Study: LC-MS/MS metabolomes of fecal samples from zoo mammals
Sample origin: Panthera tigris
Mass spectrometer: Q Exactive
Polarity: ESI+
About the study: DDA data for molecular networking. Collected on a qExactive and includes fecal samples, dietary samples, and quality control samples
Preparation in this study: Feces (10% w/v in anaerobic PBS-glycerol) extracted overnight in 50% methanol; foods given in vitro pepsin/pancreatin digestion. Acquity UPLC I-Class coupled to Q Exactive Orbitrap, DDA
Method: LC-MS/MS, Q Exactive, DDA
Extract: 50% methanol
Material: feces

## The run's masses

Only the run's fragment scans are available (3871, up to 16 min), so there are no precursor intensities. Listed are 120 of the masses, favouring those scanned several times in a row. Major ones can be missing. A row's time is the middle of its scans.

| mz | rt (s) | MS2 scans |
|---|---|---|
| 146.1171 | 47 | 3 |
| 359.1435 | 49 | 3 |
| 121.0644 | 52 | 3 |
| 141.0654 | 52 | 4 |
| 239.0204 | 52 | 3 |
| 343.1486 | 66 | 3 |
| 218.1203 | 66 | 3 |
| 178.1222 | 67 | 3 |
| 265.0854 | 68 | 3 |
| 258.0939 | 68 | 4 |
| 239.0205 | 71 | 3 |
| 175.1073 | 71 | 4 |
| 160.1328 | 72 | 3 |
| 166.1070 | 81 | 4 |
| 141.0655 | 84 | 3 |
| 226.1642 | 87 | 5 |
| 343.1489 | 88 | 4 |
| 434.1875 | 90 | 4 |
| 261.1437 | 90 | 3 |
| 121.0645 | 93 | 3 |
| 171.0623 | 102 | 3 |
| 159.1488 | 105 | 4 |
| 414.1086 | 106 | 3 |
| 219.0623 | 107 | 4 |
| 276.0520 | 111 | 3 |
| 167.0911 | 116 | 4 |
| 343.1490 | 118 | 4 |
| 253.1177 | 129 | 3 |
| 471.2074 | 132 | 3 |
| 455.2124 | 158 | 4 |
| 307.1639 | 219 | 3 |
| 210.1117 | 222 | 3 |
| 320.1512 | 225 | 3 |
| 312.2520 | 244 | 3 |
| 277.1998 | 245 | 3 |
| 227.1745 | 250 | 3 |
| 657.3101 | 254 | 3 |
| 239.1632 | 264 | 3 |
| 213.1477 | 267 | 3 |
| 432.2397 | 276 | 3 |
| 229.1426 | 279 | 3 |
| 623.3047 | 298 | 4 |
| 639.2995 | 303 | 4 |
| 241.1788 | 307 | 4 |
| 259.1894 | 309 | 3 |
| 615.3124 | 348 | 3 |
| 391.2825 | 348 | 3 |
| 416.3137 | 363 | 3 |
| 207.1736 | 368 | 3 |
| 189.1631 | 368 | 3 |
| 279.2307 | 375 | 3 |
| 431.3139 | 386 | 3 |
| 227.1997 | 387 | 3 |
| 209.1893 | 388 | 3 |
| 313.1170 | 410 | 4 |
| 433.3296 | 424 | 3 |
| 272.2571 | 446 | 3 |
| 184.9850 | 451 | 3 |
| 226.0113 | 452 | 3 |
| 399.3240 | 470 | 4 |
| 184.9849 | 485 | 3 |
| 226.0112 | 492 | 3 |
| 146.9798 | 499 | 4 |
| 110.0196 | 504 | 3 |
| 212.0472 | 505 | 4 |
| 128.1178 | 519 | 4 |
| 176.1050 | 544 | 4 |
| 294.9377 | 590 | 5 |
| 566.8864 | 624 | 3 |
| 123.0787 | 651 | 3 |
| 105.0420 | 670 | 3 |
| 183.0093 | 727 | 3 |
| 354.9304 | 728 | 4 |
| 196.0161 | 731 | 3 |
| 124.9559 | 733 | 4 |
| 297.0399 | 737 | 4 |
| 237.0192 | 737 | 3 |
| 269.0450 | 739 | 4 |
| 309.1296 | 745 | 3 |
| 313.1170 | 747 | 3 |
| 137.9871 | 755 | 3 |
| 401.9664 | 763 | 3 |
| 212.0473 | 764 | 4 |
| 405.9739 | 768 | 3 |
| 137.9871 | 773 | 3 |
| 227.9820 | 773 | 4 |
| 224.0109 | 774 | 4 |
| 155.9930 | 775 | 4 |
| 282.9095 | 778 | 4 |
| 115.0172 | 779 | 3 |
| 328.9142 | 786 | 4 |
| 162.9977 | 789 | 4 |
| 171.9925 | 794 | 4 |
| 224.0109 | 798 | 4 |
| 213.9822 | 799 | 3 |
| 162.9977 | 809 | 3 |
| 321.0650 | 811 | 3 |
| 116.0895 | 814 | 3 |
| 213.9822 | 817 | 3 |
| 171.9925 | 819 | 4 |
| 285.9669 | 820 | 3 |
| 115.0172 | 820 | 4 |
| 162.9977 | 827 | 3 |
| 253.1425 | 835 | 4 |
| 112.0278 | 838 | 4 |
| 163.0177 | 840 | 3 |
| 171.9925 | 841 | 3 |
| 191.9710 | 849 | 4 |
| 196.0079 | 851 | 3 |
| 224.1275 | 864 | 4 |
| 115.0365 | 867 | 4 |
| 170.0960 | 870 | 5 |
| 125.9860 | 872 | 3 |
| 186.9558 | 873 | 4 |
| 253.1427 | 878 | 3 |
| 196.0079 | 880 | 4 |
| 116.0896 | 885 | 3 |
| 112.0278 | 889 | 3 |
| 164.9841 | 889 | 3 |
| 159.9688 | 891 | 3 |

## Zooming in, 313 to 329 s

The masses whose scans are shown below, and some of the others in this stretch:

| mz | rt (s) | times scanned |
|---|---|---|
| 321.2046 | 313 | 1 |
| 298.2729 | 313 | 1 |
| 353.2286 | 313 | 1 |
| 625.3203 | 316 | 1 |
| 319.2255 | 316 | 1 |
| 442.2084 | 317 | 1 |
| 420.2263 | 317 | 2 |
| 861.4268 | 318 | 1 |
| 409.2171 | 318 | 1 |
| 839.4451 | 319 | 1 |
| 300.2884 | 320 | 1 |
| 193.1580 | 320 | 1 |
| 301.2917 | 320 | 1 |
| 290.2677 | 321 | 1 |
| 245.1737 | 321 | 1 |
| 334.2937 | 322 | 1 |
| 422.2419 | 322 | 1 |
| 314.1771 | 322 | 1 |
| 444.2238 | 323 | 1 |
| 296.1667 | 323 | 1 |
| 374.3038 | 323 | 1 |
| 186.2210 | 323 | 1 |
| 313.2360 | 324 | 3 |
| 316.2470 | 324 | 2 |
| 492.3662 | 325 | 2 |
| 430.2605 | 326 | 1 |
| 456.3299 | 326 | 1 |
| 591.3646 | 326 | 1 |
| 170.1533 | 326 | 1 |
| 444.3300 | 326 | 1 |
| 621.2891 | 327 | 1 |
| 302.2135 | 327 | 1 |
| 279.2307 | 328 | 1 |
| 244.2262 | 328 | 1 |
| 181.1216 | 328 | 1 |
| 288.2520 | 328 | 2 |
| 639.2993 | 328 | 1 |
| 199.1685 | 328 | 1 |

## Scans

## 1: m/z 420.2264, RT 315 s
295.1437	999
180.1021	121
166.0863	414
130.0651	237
Best ion formula, uncertain: C25H30N3O3+. Estimated probability 0.61.
Peak formulas, by exact mass: 295.1437: C18H19N2O2+ (loss of C7H11NO); 180.1021: C10H14NO2+; 166.0863: C9H12NO2+; 130.0651: C9H8N+

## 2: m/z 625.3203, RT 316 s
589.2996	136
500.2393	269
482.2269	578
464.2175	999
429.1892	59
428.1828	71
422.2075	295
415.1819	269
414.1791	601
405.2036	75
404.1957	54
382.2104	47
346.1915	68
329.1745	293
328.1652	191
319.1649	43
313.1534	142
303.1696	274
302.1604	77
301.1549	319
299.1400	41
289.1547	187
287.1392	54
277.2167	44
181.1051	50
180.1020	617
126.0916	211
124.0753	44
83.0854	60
Ion C33H45N4O8+, likely [M+H]+ of C33H44N4O8; structure open. Estimated probability 0.94. Likely class: Tetrapyrroles and derivatives.
Peak formulas, by exact mass: 500.2393: C26H34N3O7+ (loss of C7H11NO); 482.2269: C26H32N3O6+ (loss of C7H13NO2); 464.2175: C26H30N3O5+ (loss of C7H15NO3); 422.2075: C24H28N3O4+; 414.1791: C22H26N2O6+•; 404.1957: C24H26N3O3+; 346.1915: C22H24N3O+; 329.1745: C20H25O4+; 328.1652: C18H22N3O3+; 319.1649: C17H23N2O4+; 303.1696: C17H23N2O3+; 301.1549: C17H21N2O3+; 299.1400: C17H19N2O3+; 289.1547: C16H21N2O3+; 287.1392: C16H19N2O3+; 277.2167: C18H29O2+; 180.1020: C10H14NO2+; 126.0916: C7H12NO+; 124.0753: C7H10NO+; 83.0854: C6H11+

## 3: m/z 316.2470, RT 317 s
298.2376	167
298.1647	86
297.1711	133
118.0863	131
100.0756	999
The ion is C17H34NO4+. Estimated probability 1.00. Likely class: Fatty Acyls.
Peak formulas, by exact mass: 298.2376: C17H32NO3+ (loss of H2O); 118.0863: C5H12NO2+ (loss of C12H22O2); 100.0756: C5H10NO+

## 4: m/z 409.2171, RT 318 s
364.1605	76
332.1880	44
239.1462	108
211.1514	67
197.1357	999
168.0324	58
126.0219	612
Candidate ion formulas, none certain: C18H37N2O4S2+ 0.17.

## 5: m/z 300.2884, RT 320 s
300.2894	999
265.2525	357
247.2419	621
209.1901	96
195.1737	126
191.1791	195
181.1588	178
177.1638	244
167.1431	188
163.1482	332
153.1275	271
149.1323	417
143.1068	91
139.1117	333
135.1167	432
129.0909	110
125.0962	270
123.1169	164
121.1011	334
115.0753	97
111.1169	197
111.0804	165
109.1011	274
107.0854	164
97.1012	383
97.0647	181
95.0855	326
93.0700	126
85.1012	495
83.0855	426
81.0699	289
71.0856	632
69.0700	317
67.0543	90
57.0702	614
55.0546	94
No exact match. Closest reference: FA 18:1 amide ([M+H]+ 282.2791), shifted by +18.0106 (+H2O). Ion formula C18H38NO2+. Probably water added: a hydrated form, or a less dehydrated ion of the same compound; the site is not known. The link is tentative.
Peak formulas, by exact mass: 300.2894: C18H38NO2+ (precursor); 265.2525: C18H33O+ (loss of H2O + NH3); 247.2419: C18H31+ (loss of 2 H2O + NH3); 163.1482: C12H19+; 153.1275: C10H17O+; 149.1323: C11H17+; 143.1068: C8H15O2+ (loss of C10H23N); 139.1117: C9H15O+; 135.1167: C10H15+; 129.0909: C7H13O2+ (loss of C11H25N); 125.0962: C8H13O+; 123.1169: C9H15+; 121.1011: C9H13+; 115.0753: C6H11O2+ (loss of C12H27N); 111.1169: C8H15+ (loss of C10H23NO2); 111.0804: C7H11O+; 109.1011: C8H13+; 107.0854: C8H11+; 97.1012: C7H13+; 97.0647: C6H9O+; 95.0855: C7H11+; 93.0700: C7H9+; 85.1012: C6H13+; 83.0855: C6H11+; 81.0699: C6H9+; 71.0856: C5H11+; 69.0700: C5H9+; 67.0543: C5H7+; 57.0702: C4H9+; 55.0546: C4H7+

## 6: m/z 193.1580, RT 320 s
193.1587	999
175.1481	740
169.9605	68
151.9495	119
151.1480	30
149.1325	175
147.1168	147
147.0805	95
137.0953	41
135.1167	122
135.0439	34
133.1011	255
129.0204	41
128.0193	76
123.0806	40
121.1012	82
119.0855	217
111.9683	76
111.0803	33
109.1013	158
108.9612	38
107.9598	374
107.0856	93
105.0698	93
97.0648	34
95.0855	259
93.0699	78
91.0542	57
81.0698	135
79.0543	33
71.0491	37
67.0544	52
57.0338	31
The ion is C13H21O+. Estimated probability 1.00.
Peak formulas, by exact mass: 193.1587: C13H21O+ (precursor); 175.1481: C13H19+ (loss of H2O); 151.1480: C11H19+ (loss of C2H2O); 149.1325: C11H17+ (loss of C2H4O); 147.1168: C11H15+ (loss of C2H6O); 137.0953: C9H13O+ (loss of C4H8); 135.1167: C10H15+ (loss of C3H6O); 133.1011: C10H13+ (loss of C3H8O); 123.0806: C8H11O+ (loss of C5H10); 121.1012: C9H13+ (loss of C4H8O); 119.0855: C9H11+ (loss of C4H10O); 111.0803: C7H11O+ (loss of C6H10); 109.1013: C8H13+ (loss of C5H8O); 107.0856: C8H11+ (loss of C5H10O); 105.0698: C8H9+ (loss of C5H12O); 97.0648: C6H9O+ (loss of C7H12); 95.0855: C7H11+ (loss of C6H10O); 93.0699: C7H9+ (loss of C6H12O); 91.0542: C7H7+ (loss of C6H14O); 81.0698: C6H9+ (loss of C7H12O); 79.0543: C6H7+ (loss of C7H14O); 71.0491: C4H7O+ (loss of C9H14); 67.0544: C5H7+ (loss of C8H14O); 57.0338: C3H5O+ (loss of C10H16)

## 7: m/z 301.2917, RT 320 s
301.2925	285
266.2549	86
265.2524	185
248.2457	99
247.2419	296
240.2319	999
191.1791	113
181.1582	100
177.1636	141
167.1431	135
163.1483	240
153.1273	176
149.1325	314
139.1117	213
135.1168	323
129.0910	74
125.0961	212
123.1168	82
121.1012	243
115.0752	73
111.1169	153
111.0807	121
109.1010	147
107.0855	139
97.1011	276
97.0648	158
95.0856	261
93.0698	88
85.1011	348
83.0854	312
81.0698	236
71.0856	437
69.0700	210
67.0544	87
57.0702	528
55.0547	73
The ion is C18H38NO2+. What was isolated is the M+1 isotope of that ion. Estimated probability 0.91.

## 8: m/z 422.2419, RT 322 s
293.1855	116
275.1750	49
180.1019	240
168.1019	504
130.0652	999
Ion C25H32N3O3+, likely [M+H]+ of C25H31N3O3; structure open. Estimated probability 0.90.
Peak formulas, by exact mass: 293.1855: C16H25N2O3+ (loss of C9H7N); 275.1750: C16H23N2O2+ (loss of C9H9NO); 180.1019: C10H14NO2+; 168.1019: C9H14NO2+; 130.0652: C9H8N+

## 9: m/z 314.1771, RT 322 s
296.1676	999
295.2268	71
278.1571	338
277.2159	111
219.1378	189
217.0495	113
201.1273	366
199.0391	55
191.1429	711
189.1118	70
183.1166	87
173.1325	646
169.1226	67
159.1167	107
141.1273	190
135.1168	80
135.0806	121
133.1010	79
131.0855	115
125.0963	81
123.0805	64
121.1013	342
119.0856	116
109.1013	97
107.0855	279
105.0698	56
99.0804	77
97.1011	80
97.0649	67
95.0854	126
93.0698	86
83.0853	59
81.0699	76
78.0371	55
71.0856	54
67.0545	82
Ion C16H28NO3S+, likely [M+H]+ of C16H27NO3S; structure open. Estimated probability 0.82.
Peak formulas, by exact mass: 296.1676: C16H26NO2S+ (loss of H2O); 278.1571: C16H24NOS+ (loss of 2 H2O); 219.1378: C14H19O2+; 201.1273: C14H17O+; 191.1429: C13H19O+ (loss of C3H9NO2S); 183.1166: C14H15+; 173.1325: C13H17+; 169.1226: C10H17O2+ (loss of C6H11NOS); 159.1167: C12H15+; 141.1273: C9H17O+ (loss of C7H11NO2S); 135.1168: C10H15+ (loss of C6H13NO3S); 135.0806: C9H11O+ (loss of C7H17NO2S); 133.1010: C10H13+ (loss of C6H15NO3S); 131.0855: C10H11+; 125.0963: C8H13O+ (loss of C8H15NO2S); 123.0805: C8H11O+ (loss of C8H17NO2S); 121.1013: C9H13+ (loss of C7H15NO3S); 119.0856: C9H11+ (loss of C7H17NO3S); 109.1013: C8H13+; 107.0855: C8H11+; 105.0698: C8H9+; 99.0804: C6H11O+; 97.1011: C7H13+; 97.0649: C6H9O+; 95.0854: C7H11+; 93.0698: C7H9+; 83.0853: C6H11+; 81.0699: C6H9+; 78.0371: C2H8NS+; 71.0856: C5H11+; 67.0545: C5H7+

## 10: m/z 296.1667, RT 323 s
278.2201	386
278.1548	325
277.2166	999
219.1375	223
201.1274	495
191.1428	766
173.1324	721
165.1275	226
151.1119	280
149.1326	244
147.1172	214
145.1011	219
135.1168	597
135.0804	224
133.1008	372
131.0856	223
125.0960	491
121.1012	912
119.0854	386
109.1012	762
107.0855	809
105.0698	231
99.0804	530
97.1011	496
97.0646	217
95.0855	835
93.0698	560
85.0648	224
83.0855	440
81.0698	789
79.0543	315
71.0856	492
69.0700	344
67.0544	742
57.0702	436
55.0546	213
Comes out with scan 9, and together they fit one molecule, C16H27NO3S, as [M+H]+ there and [M+H-H2O]+ here. Without that clue: By mass alone: 173.1324 C13H17+, 165.1275 C11H17O+, 151.1119 C10H15O+, 149.1326 C11H17+, 147.1172 C11H15+, 145.1011 C11H13+, 135.1168 C10H15+, 135.0804 C9H11O+, 133.1008 C10H13+, 131.0856 C10H11+, 125.0960 C8H13O+, 121.1012 C9H13+, 119.0854 C9H11+, 109.1012 C8H13+, 107.0855 C8H11+, 105.0698 C8H9+, 99.0804 C6H11O+, 97.1011 C7H13+, 97.0646 C6H9O+, 95.0855 C7H11+, 93.0698 C7H9+, 85.0648 C5H9O+, 83.0855 C6H11+, 81.0698 C6H9+, 79.0543 C6H7+, 71.0856 C5H11+, 69.0700 C5H9+, 67.0544 C5H7+, 57.0702 C4H9+, 55.0546 C4H7+.

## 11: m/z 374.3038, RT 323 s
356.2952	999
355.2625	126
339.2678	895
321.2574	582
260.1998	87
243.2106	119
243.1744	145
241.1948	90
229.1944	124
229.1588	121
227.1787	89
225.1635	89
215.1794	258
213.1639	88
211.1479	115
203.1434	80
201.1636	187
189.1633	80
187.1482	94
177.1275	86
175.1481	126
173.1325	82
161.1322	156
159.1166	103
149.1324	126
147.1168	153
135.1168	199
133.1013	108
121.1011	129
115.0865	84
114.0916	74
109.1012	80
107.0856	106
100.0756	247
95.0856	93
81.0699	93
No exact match. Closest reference: glycodeoxycholic acid, CC(CCC(=O)NCC(=O)O)C1CCC2C3CCC4CC(O)CCC4(C)C3CC(O)C12C ([M+H-H2O]+ 432.3108), shifted by -58.0055 (-C2H2O2). Ion formula C24H40NO2+. The formula is firmer than the structure.
Peak formulas, by exact mass: 356.2952: C24H38NO+ (loss of H2O); 339.2678: C24H35O+ (loss of H2O + NH3); 321.2574: C24H33+ (loss of 2 H2O + NH3); 243.2106: C18H27+ (loss of C6H13NO2); 243.1744: C17H23O+ (loss of C7H17NO); 241.1948: C18H25+ (loss of C6H15NO2); 229.1944: C17H25+ (loss of C7H15NO2); 229.1588: C16H21O+ (loss of C8H19NO); 227.1787: C17H23+ (loss of C7H17NO2); 215.1794: C16H23+ (loss of C8H17NO2); 213.1639: C16H21+ (loss of C8H19NO2); 203.1434: C14H19O+ (loss of C10H21NO); 201.1636: C15H21+ (loss of C9H19NO2); 189.1633: C14H21+ (loss of C10H19NO2); 187.1482: C14H19+ (loss of C10H21NO2); 177.1275: C12H17O+ (loss of C12H23NO); 175.1481: C13H19+ (loss of C11H21NO2); 173.1325: C13H17+; 161.1322: C12H17+; 159.1166: C12H15+; 149.1324: C11H17+; 147.1168: C11H15+; 135.1168: C10H15+; 133.1013: C10H13+; 121.1011: C9H13+; 109.1012: C8H13+; 107.0856: C8H11+; 100.0756: C5H10NO+

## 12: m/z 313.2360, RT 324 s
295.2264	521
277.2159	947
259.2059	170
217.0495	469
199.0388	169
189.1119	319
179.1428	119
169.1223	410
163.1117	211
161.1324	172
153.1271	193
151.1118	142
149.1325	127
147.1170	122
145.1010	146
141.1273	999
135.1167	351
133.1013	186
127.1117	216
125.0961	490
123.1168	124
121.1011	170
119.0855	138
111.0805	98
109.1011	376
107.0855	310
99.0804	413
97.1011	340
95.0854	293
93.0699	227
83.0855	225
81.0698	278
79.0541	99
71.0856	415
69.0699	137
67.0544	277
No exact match. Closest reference: FA 18:2;O3 ([M+H-H2O]+ 311.2217), shifted by +2.0157 (+H2). Ion formula C18H33O4+. Treat the relationship as a lead only.
Peak formulas, by exact mass: 295.2264: C18H31O3+ (loss of H2O); 277.2159: C18H29O2+ (loss of 2 H2O); 259.2059: C18H27O+ (loss of 3 H2O); 179.1428: C12H19O+ (loss of C6H14O3); 163.1117: C11H15O+; 161.1324: C12H17+; 153.1271: C10H17O+ (loss of C8H16O3); 151.1118: C10H15O+ (loss of C8H18O3); 149.1325: C11H17+ (loss of C7H16O4); 147.1170: C11H15+; 145.1010: C11H13+; 135.1167: C10H15+ (loss of C8H18O4); 133.1013: C10H13+; 127.1117: C8H15O+ (loss of C10H18O3); 125.0961: C8H13O+ (loss of C10H20O3); 123.1168: C9H15+ (loss of C9H18O4); 121.1011: C9H13+ (loss of C9H20O4); 119.0855: C9H11+; 111.0805: C7H11O+; 109.1011: C8H13+; 107.0855: C8H11+; 99.0804: C6H11O+; 97.1011: C7H13+; 95.0854: C7H11+; 93.0699: C7H9+; 83.0855: C6H11+; 81.0698: C6H9+; 79.0541: C6H7+; 71.0856: C5H11+; 69.0699: C5H9+; 67.0544: C5H7+

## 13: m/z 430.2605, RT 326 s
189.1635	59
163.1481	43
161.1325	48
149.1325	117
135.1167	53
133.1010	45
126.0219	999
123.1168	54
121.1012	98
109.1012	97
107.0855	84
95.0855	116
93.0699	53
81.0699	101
Best ion formula, uncertain: C22H40NO5S+. Estimated probability 0.71.
Peak formulas, by exact mass: 189.1635: C14H21+; 163.1481: C12H19+; 161.1325: C12H17+; 149.1325: C11H17+; 135.1167: C10H15+; 133.1010: C10H13+; 126.0219: C2H8NO3S+; 123.1168: C9H15+; 121.1012: C9H13+; 109.1012: C8H13+; 107.0855: C8H11+; 95.0855: C7H11+; 93.0699: C7H9+; 81.0699: C6H9+

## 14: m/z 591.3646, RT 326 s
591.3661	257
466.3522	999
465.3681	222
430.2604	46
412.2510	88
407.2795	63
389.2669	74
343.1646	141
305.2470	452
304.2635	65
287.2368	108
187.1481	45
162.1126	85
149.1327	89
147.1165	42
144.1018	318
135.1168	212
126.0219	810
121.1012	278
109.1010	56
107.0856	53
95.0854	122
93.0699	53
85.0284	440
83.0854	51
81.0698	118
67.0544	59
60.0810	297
By mass alone: 162.1126 C7H16NO3+, 149.1327 C11H17+, 144.1018 C7H14NO2+, 135.1168 C10H15+, 121.1012 C9H13+, 109.1010 C8H13+, 107.0856 C8H11+, 95.0854 C7H11+, 93.0699 C7H9+, 85.0284 C4H5O2+, 83.0854 C6H11+, 81.0698 C6H9+, 67.0544 C5H7+, 60.0810 C3H10N+. Commonly read as 85.0284 (the acylcarnitine marker), though other structures fit.

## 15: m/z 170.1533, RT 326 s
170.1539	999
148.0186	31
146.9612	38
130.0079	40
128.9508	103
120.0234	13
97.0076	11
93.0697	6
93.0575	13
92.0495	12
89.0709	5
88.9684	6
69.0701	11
The ion is C10H20NO+. Possibly formed in the source.

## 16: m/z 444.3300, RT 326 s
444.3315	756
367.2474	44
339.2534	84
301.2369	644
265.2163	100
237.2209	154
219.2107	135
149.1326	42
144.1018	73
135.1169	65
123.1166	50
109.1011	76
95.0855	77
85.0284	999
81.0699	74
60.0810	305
Lipid: CAR 17:1;O2 (C24H45NO6, [M+H]+). Only the carbons, unsaturation and extra oxygens of the chain are known.
Peak formulas, by exact mass: 444.3315: C24H46NO6+ (precursor); 367.2474: C21H35O5+; 339.2534: C20H35O4+ (loss of C4H11NO2); 301.2369: C17H33O4+ (loss of C7H13NO2); 265.2163: C17H29O2+ (loss of C7H17NO4); 237.2209: C16H29O+; 219.2107: C16H27+; 149.1326: C11H17+; 144.1018: C7H14NO2+; 135.1169: C10H15+; 123.1166: C9H15+; 109.1011: C8H13+; 95.0855: C7H11+; 85.0284: C4H5O2+; 81.0699: C6H9+; 60.0810: C3H10N+

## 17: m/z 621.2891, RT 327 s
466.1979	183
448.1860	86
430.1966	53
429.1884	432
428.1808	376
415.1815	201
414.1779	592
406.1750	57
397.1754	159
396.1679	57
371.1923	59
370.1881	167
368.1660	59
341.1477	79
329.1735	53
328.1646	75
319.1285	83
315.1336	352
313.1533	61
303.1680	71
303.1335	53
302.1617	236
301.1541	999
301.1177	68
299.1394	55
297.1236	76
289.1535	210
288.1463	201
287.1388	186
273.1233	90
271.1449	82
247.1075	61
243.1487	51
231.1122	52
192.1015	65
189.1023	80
Ion C33H41N4O8+, likely [M+H]+ of C33H40N4O8; structure open. Estimated probability 0.95. Likely class: Tetrapyrroles and derivatives.
Peak formulas, by exact mass: 466.1979: C25H28N3O6+ (loss of C8H13NO2); 448.1860: C25H26N3O5+ (loss of C8H15NO3); 430.1966: C22H28N3O6+ (loss of C11H13NO2); 429.1884: C22H27N3O6+•; 428.1808: C22H26N3O6+ (loss of C11H15NO2); 414.1779: C22H26N2O6+•; 406.1750: C23H24N3O4+; 397.1754: C22H25N2O5+; 370.1881: C21H26N2O4+•; 328.1646: C18H22N3O3+; 319.1285: C16H19N2O5+; 315.1336: C17H19N2O4+; 303.1335: C16H19N2O4+; 302.1617: C17H22N2O3+•; 301.1541: C17H21N2O3+; 301.1177: C16H17N2O4+; 299.1394: C17H19N2O3+; 297.1236: C17H17N2O3+; 288.1463: C16H20N2O3+•; 287.1388: C16H19N2O3+; 273.1233: C15H17N2O3+; 271.1449: C16H19N2O2+; 247.1075: C13H15N2O3+; 243.1487: C15H19N2O+; 231.1122: C13H15N2O2+; 192.1015: C11H14NO2+; 189.1023: C11H13N2O+

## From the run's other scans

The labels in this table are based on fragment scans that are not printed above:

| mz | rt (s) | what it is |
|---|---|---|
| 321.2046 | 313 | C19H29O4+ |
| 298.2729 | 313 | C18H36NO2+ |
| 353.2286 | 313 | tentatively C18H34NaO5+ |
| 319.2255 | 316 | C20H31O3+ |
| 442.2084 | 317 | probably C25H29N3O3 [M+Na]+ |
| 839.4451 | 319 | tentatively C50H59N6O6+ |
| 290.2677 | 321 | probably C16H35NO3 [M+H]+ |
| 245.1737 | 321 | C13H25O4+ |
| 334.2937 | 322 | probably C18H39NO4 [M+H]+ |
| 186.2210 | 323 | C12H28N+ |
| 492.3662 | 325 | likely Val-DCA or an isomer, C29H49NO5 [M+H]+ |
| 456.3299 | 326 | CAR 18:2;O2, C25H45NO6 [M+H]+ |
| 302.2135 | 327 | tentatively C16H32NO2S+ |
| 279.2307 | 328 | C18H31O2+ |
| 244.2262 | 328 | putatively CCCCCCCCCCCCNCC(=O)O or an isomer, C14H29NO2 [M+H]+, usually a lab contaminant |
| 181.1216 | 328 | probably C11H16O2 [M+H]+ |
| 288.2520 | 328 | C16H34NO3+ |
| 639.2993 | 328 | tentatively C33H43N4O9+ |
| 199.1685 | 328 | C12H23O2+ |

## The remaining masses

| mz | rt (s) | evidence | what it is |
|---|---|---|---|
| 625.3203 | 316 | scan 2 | probably C33H44N4O8 [M+H]+ |
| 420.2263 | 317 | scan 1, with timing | probably [M+H]+ of the molecule that gives 442.2084 (C25H29N3O3) |
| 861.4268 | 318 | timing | probably [2M+Na]+ of the molecule that gives 442.2084 (C25H29N3O3) |
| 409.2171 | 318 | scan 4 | not assigned |
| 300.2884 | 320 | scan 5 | C18H38NO2+ |
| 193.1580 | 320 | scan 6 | C13H21O+ |
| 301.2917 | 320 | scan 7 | perhaps an isotope peak of C18H38NO2+ |
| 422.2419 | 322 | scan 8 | probably C25H31N3O3 [M+H]+ |
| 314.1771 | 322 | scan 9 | probably C16H27NO3S [M+H]+ |
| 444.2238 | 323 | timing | probably [M+Na]+ of the molecule that gives 422.2419 (C25H31N3O3) |
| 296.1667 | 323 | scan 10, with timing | probably [M+H-H2O]+ of the molecule that gives 314.1771 (C16H27NO3S) |
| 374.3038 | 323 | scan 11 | C24H40NO2+ |
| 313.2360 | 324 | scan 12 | C18H33O4+ |
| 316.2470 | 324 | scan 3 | C17H34NO4+ |
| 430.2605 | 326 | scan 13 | tentatively C22H40NO5S+ |
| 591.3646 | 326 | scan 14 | not assigned |
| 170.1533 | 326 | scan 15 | probably C10H20NO+ |
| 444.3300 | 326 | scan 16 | CAR 17:1;O2, C24H45NO6 [M+H]+ |
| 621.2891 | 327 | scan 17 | probably C33H40N4O8 [M+H]+ |

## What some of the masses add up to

- At 317 s, 3 masses probably come from one molecule, C25H29N3O3: 442.2084 [M+Na]+, 420.2263 [M+H]+ and 861.4268 [2M+Na]+.
- At 322 s, 2 masses probably come from one molecule, C25H31N3O3: 422.2419 [M+H]+ and 444.2238 [M+Na]+.
- At 322 s, 2 masses probably come from one molecule, C16H27NO3S: 314.1771 [M+H]+ and 296.1667 [M+H-H2O]+.